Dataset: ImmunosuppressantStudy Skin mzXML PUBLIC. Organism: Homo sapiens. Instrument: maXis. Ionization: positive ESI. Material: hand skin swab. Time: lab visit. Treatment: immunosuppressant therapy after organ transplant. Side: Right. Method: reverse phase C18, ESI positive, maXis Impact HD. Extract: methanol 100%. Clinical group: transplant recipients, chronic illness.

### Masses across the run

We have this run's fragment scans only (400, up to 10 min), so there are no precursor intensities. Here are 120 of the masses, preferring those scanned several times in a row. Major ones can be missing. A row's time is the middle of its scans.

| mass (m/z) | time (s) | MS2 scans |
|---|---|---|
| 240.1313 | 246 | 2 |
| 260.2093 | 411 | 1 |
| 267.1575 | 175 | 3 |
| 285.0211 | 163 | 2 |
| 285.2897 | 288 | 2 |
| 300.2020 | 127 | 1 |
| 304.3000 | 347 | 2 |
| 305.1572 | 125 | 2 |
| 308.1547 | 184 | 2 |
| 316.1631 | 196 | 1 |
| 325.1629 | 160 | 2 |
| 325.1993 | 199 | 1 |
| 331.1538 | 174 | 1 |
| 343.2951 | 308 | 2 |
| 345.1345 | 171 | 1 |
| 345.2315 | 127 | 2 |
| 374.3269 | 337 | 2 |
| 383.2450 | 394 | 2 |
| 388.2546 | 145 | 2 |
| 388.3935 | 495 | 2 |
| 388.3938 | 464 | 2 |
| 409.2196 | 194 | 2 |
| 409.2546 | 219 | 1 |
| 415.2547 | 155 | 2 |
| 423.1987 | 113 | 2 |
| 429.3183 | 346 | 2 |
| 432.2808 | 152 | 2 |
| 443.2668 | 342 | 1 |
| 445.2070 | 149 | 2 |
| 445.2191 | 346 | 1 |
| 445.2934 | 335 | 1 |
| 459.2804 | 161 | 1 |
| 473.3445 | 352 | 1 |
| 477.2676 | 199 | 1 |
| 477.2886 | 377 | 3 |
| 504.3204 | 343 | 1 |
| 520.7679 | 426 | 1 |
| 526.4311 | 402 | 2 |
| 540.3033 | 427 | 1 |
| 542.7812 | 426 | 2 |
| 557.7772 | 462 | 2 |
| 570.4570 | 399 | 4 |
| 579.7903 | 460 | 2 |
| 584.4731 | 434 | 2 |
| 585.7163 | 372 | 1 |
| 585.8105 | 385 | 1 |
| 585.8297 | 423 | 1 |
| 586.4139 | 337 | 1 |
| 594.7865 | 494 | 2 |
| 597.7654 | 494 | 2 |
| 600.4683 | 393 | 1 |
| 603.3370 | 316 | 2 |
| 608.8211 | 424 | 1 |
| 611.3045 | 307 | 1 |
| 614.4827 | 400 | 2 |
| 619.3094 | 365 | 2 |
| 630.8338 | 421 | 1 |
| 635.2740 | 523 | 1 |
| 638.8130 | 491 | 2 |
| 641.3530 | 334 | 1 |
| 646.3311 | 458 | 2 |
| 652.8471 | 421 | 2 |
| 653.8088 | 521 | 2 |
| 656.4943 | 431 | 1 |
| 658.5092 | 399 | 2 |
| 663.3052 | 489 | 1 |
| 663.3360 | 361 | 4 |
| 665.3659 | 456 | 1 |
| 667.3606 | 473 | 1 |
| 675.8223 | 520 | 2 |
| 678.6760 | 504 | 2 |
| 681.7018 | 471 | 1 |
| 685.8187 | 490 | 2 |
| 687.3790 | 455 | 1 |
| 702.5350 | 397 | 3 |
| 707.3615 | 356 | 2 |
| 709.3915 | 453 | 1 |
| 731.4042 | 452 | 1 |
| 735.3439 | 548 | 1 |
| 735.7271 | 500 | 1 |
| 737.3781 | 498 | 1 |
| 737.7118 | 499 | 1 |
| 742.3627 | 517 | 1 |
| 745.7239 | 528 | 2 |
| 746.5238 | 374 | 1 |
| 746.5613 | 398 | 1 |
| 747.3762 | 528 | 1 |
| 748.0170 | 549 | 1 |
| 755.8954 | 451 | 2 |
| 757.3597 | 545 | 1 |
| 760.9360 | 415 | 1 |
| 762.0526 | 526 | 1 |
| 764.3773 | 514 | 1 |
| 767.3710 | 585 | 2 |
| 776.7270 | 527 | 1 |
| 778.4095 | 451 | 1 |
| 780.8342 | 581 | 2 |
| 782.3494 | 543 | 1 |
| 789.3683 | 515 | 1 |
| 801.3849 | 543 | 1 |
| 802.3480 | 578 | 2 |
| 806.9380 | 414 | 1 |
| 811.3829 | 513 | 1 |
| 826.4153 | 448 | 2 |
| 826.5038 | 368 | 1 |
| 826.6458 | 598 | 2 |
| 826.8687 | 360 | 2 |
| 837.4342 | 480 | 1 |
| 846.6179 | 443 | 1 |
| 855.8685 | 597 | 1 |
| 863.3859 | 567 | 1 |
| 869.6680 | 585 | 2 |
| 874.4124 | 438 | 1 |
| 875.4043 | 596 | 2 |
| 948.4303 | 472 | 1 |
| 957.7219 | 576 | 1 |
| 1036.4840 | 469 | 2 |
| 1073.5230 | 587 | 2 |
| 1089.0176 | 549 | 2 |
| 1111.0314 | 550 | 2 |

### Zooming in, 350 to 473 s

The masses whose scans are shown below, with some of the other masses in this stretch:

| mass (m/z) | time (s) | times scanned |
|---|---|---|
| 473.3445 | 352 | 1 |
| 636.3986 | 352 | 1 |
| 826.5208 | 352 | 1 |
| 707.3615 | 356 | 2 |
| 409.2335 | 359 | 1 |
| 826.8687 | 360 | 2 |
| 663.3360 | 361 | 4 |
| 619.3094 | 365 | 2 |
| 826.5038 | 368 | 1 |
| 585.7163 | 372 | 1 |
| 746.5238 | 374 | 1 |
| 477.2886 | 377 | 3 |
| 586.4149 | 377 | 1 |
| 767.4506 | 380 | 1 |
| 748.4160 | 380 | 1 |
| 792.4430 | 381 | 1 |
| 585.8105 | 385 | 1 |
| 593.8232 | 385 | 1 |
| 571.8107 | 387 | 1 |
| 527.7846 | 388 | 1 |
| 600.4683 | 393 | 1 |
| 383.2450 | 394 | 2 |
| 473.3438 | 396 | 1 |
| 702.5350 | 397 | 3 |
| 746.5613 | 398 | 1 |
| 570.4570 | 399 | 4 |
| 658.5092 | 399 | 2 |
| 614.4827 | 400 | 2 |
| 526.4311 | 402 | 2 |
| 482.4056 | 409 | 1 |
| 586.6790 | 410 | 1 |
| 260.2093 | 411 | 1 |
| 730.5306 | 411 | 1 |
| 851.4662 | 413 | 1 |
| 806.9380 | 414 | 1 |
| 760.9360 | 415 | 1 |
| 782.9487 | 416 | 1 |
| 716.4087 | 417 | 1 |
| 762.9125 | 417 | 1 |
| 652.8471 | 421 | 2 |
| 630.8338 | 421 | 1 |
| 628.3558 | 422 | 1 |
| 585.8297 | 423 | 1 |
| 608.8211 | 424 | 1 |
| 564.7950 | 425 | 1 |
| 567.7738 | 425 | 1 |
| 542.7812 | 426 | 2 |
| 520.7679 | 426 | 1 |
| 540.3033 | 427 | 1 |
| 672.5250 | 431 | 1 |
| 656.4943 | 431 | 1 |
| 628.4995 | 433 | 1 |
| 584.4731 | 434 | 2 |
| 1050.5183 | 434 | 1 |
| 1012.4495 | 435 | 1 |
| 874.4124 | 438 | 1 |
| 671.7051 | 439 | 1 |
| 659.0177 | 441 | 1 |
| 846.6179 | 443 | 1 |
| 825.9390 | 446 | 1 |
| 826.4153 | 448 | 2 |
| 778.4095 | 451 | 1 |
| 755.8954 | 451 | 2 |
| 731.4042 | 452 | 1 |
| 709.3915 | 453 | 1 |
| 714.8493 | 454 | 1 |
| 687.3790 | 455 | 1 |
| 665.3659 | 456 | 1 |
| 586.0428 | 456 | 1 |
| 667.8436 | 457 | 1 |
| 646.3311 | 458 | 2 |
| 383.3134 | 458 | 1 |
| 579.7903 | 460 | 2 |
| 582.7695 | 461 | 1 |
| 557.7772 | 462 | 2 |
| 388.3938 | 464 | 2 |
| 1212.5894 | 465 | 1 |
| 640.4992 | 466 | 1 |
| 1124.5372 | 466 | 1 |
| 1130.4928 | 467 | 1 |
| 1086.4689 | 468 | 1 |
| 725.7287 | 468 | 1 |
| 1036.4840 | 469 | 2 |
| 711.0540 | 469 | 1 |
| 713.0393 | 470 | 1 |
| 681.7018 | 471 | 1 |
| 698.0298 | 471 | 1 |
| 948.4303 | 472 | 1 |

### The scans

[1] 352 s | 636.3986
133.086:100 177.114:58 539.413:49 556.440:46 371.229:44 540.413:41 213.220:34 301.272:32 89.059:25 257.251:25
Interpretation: Losses from the precursor: SO3 to 556.440. Small ions: 89.059 C4H9O2+. No formula scored well. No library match.

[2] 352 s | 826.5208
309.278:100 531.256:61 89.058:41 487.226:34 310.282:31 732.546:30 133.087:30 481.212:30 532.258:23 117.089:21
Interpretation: No formula scored well. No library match.

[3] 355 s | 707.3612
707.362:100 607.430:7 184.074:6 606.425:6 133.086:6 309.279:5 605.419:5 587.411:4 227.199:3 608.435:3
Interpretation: No formula scored well. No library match.

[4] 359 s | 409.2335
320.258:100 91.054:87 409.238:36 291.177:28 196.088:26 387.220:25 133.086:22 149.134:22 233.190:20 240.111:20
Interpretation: Small ions: 91.054 C7H7+. No formula scored well. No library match.

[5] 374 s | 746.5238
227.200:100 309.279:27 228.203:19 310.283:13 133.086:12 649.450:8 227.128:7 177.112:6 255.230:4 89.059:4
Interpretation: Tentative composition C36H76NO14+. Estimated probability 0.53.
Fragment ions: 649.450: C34H65O11+; 309.279: C20H37O2+; 255.230: C16H31O2+; 227.200: C14H27O2+; 227.128: C12H19O4+; 89.059: C4H9O2+

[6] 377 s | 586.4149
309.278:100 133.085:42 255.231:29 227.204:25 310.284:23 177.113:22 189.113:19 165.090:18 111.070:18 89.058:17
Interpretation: Tentative composition C28H60NO11+. This spectrum alone may not be enough to confirm it.

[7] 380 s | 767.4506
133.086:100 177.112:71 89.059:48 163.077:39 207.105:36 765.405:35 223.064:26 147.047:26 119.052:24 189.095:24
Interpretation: Small ions: 89.059 C4H9O2+. No formula scored well. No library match.

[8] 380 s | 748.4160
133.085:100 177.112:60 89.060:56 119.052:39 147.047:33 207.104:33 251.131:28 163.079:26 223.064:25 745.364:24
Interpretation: Small ions: 89.060 C4H9O2+. No formula scored well. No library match.

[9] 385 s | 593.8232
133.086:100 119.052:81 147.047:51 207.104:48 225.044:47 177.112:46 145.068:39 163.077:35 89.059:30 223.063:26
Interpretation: Small ions: 89.059 C4H9O2+. No formula scored well. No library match.

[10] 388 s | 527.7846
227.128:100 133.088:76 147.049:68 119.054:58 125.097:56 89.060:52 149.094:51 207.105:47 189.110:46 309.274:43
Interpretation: Small ions: 125.097 C8H13O+, 89.060 C4H9O2+. No formula scored well. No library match.

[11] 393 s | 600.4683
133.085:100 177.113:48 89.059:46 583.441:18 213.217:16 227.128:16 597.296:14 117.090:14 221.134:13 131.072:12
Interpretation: Tentatively Polidocanol, CCCCCCCCCCCCOCCOCCOCCOCCOCCOCCOCCOCCOCCO or a related isomer (C30H62O10, [M+NH4]+). Estimated probability 0.70.
Fragment ions: 583.441: C30H63O10+; 227.128: C12H19O4+; 117.090: C6H13O2+; 89.059: C4H9O2+

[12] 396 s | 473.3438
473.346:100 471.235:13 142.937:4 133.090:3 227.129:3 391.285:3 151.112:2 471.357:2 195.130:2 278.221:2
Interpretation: Tentative composition C24H50NaO7+. Another ion of the same compound would help confirm this.

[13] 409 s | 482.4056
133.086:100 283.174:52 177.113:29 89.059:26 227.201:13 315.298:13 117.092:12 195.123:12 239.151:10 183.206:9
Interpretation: Likely formula C25H52O7 ([M+NH4]+, ion C25H56NO7+). This scan alone may not settle the call. Estimated probability 0.89.
Fragment ions: 283.174: C12H27O7+; 227.201: C14H27O2+; 195.123: C8H19O5+

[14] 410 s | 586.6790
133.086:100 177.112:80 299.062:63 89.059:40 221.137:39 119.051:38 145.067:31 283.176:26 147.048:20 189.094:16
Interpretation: Small ions: 89.059 C4H9O2+. No formula scored well. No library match.

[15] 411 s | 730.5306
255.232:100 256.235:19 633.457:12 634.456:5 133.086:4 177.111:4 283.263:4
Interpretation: [M+NH4]+ of C36H72O13; probably CCCCCCCCCCCCCC(=O)OCCOCCOCCOCCOCCOCCOCCOCCOCCOCCOCCO or a near isomer. Estimated probability 0.71.
Fragment ions: 634.456: C33H64NO10+; 633.457: C34H65O10+; 255.232: C16H31O2+

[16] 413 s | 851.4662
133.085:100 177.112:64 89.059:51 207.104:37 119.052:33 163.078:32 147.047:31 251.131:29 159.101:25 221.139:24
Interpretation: Small ions: 89.059 C4H9O2+. No formula scored well. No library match.

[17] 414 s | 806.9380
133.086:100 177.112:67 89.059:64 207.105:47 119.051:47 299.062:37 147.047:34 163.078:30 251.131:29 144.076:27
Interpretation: Small ions: 144.076 C5H10N3O2+, 89.059 C4H9O2+. No formula scored well. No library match.

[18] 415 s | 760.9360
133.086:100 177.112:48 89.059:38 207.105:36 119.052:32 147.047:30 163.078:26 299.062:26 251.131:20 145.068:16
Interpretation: Small ions: 89.059 C4H9O2+. No formula scored well. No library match.

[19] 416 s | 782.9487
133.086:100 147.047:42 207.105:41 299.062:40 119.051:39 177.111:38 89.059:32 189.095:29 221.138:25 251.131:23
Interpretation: Small ions: 89.059 C4H9O2+. No formula scored well. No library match.

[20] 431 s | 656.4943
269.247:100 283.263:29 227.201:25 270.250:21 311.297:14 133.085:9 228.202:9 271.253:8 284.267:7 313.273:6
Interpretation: Tentative composition C33H70NO11+. This spectrum alone may not be enough to confirm it. Estimated probability 0.62.
Fragment ions: 313.273: C19H37O3+; 283.263: C18H35O2+; 269.247: C17H33O2+; 227.201: C14H27O2+

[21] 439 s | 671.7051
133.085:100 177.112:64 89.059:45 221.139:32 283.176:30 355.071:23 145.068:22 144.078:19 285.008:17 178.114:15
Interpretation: Small ions: 89.059 C4H9O2+. No formula scored well. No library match.

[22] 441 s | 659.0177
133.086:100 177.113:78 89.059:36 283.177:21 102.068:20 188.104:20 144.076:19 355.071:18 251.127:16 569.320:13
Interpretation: Small ions: 144.076 C5H10N3O2+, 89.059 C4H9O2+. No formula scored well. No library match.

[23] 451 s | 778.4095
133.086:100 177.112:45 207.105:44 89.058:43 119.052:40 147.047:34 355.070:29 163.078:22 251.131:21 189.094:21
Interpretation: No formula scored well. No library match.

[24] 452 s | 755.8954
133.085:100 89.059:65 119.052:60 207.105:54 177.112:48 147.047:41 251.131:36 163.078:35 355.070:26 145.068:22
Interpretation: Small ions: 89.059 C4H9O2+. No formula scored well. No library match.

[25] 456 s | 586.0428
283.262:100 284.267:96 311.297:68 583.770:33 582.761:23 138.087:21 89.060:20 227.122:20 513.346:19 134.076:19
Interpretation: Small ions: 89.060 C4H9O2+. No formula scored well. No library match.

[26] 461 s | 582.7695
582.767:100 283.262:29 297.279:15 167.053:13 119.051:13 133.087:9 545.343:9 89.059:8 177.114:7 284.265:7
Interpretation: Small ions: 89.059 C4H9O2+. No formula scored well. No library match.

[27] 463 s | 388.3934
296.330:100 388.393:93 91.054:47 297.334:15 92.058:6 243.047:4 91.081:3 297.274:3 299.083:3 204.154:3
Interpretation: Tentative formulas, best first: C27H50N+ 0.72. Under C27H50N+: fragment formulas: 296.330 C20H42N+, 91.054 C7H7+. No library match.

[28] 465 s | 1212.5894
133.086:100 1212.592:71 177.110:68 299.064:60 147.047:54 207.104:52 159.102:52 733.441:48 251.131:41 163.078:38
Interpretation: No formula scored well. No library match.

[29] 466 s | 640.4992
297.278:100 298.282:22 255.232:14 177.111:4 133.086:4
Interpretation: Likely formula C33H66O10 ([M+NH4]+, ion C33H70NO10+). Estimated probability 0.85.
Possible structures for C33H66O10 [M+NH4]+ (probability): CCCCCCCCCCCCCCCCC(=O)OCCOCCOCCOCCOCCOCCOCCOCCO (in silico) (20%); none of these (80%)
Fragment ions: 297.278: C19H37O2+; 255.232: C16H31O2+

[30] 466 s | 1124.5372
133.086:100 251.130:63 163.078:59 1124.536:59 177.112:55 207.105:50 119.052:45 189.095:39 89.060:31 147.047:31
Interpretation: Small ions: 89.060 C4H9O2+. No formula scored well. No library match.

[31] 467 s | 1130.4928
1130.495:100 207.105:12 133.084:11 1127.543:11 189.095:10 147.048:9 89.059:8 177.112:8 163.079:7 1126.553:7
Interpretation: Small ions: 89.059 C4H9O2+. No formula scored well. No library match.

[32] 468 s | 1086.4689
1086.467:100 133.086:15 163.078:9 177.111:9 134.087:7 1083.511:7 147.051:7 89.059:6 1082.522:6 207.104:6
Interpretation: Small ions: 89.059 C4H9O2+. No formula scored well. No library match.

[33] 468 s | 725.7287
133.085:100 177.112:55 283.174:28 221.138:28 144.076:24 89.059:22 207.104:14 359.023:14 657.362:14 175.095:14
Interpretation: Small ions: 144.076 C5H10N3O2+. No formula scored well. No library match.

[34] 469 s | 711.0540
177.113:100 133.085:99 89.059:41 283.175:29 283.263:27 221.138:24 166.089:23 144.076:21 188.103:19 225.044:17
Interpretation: No formula scored well. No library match.

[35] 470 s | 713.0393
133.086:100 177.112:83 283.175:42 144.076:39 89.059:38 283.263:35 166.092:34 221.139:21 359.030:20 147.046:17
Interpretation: Small ions: 144.076 C5H10N3O2+, 89.059 C4H9O2+. No formula scored well. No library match.

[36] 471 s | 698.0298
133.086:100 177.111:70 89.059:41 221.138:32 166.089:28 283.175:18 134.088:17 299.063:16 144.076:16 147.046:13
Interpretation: Small ions: 144.076 C5H10N3O2+, 89.059 C4H9O2+. No formula scored well. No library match.

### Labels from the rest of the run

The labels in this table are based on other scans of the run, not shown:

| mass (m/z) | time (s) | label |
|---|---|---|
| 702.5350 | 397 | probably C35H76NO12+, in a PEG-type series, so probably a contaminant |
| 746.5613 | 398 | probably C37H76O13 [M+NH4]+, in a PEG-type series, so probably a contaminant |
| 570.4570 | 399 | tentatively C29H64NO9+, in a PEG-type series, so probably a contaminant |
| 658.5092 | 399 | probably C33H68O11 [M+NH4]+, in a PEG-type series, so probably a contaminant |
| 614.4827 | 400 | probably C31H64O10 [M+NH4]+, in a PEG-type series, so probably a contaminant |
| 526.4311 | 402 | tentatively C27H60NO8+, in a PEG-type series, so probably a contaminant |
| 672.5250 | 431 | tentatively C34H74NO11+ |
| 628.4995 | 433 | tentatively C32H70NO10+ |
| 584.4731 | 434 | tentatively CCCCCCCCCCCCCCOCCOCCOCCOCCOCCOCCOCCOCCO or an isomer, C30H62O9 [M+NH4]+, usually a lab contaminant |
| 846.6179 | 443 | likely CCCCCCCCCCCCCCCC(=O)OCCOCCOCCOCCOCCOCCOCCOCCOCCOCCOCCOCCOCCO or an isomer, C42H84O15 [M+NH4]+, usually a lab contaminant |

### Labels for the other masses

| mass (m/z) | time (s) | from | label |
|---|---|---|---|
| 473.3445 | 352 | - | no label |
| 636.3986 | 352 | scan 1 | no label |
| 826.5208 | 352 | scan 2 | no label |
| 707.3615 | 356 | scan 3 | no label |
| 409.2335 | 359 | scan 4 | no label |
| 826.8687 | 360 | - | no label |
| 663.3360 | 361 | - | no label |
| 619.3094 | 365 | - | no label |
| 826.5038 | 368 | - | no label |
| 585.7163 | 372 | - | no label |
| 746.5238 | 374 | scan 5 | tentatively C36H76NO14+ |
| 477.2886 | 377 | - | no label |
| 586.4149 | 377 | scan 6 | tentatively C28H60NO11+ |
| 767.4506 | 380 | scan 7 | no label |
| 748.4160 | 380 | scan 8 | no label |
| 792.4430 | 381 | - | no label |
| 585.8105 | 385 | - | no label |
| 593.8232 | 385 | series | probably an ethoxylated polymer, one of a series 44.026 Da apart in neutral mass |
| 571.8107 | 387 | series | probably an ethoxylated polymer, one of a series 44.026 Da apart in neutral mass |
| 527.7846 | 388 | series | probably an ethoxylated polymer, one of a series 44.026 Da apart in neutral mass |
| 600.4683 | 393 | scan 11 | tentatively Polidocanol or an isomer, C30H62O10 [M+NH4]+, usually a lab contaminant |
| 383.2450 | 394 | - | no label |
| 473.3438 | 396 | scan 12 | tentatively C24H50NaO7+ |
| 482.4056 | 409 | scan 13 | probably C25H52O7 [M+NH4]+, in a PEG-type series, so probably a contaminant |
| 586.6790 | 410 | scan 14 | no label |
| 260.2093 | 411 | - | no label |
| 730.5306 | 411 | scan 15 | likely CCCCCCCCCCCCCC(=O)OCCOCCOCCOCCOCCOCCOCCOCCOCCOCCOCCO or an isomer, C36H72O13 [M+NH4]+, usually a lab contaminant |
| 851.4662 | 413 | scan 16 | no label |
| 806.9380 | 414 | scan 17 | no label |
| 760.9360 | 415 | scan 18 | no label |
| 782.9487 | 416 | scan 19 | no label |
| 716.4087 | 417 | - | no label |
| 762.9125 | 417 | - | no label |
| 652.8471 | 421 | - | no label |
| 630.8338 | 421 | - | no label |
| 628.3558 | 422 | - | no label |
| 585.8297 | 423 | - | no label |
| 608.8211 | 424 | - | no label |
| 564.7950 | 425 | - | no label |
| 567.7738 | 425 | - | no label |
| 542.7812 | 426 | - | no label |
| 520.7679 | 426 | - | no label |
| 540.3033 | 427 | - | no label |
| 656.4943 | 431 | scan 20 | tentatively C33H70NO11+ |
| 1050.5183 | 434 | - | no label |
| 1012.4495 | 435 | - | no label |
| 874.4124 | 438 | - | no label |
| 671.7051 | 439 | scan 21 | no label |
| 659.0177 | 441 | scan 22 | no label |
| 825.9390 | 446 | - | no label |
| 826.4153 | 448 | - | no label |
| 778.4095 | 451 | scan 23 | no label |
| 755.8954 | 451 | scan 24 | no label |
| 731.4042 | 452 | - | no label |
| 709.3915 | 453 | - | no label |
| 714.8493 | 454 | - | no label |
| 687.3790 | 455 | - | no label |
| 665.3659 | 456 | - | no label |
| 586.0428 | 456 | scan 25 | no label |
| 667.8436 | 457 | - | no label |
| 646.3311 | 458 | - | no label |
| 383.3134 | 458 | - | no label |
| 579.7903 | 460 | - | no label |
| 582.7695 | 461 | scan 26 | no label |
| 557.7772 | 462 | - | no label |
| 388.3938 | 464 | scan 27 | no label |
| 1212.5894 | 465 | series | probably an ethoxylated polymer, one of a series 44.026 Da apart in neutral mass |
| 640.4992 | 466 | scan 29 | probably C33H66O10 [M+NH4]+ |
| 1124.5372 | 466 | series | probably an ethoxylated polymer, one of a series 44.026 Da apart in neutral mass |
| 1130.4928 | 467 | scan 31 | no label |
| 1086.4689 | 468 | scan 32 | no label |
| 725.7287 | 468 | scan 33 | no label |
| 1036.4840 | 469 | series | probably an ethoxylated polymer, one of a series 44.026 Da apart in neutral mass |
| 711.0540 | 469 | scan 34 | no label |
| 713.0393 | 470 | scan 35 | no label |
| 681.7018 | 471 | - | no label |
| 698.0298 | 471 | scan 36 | no label |
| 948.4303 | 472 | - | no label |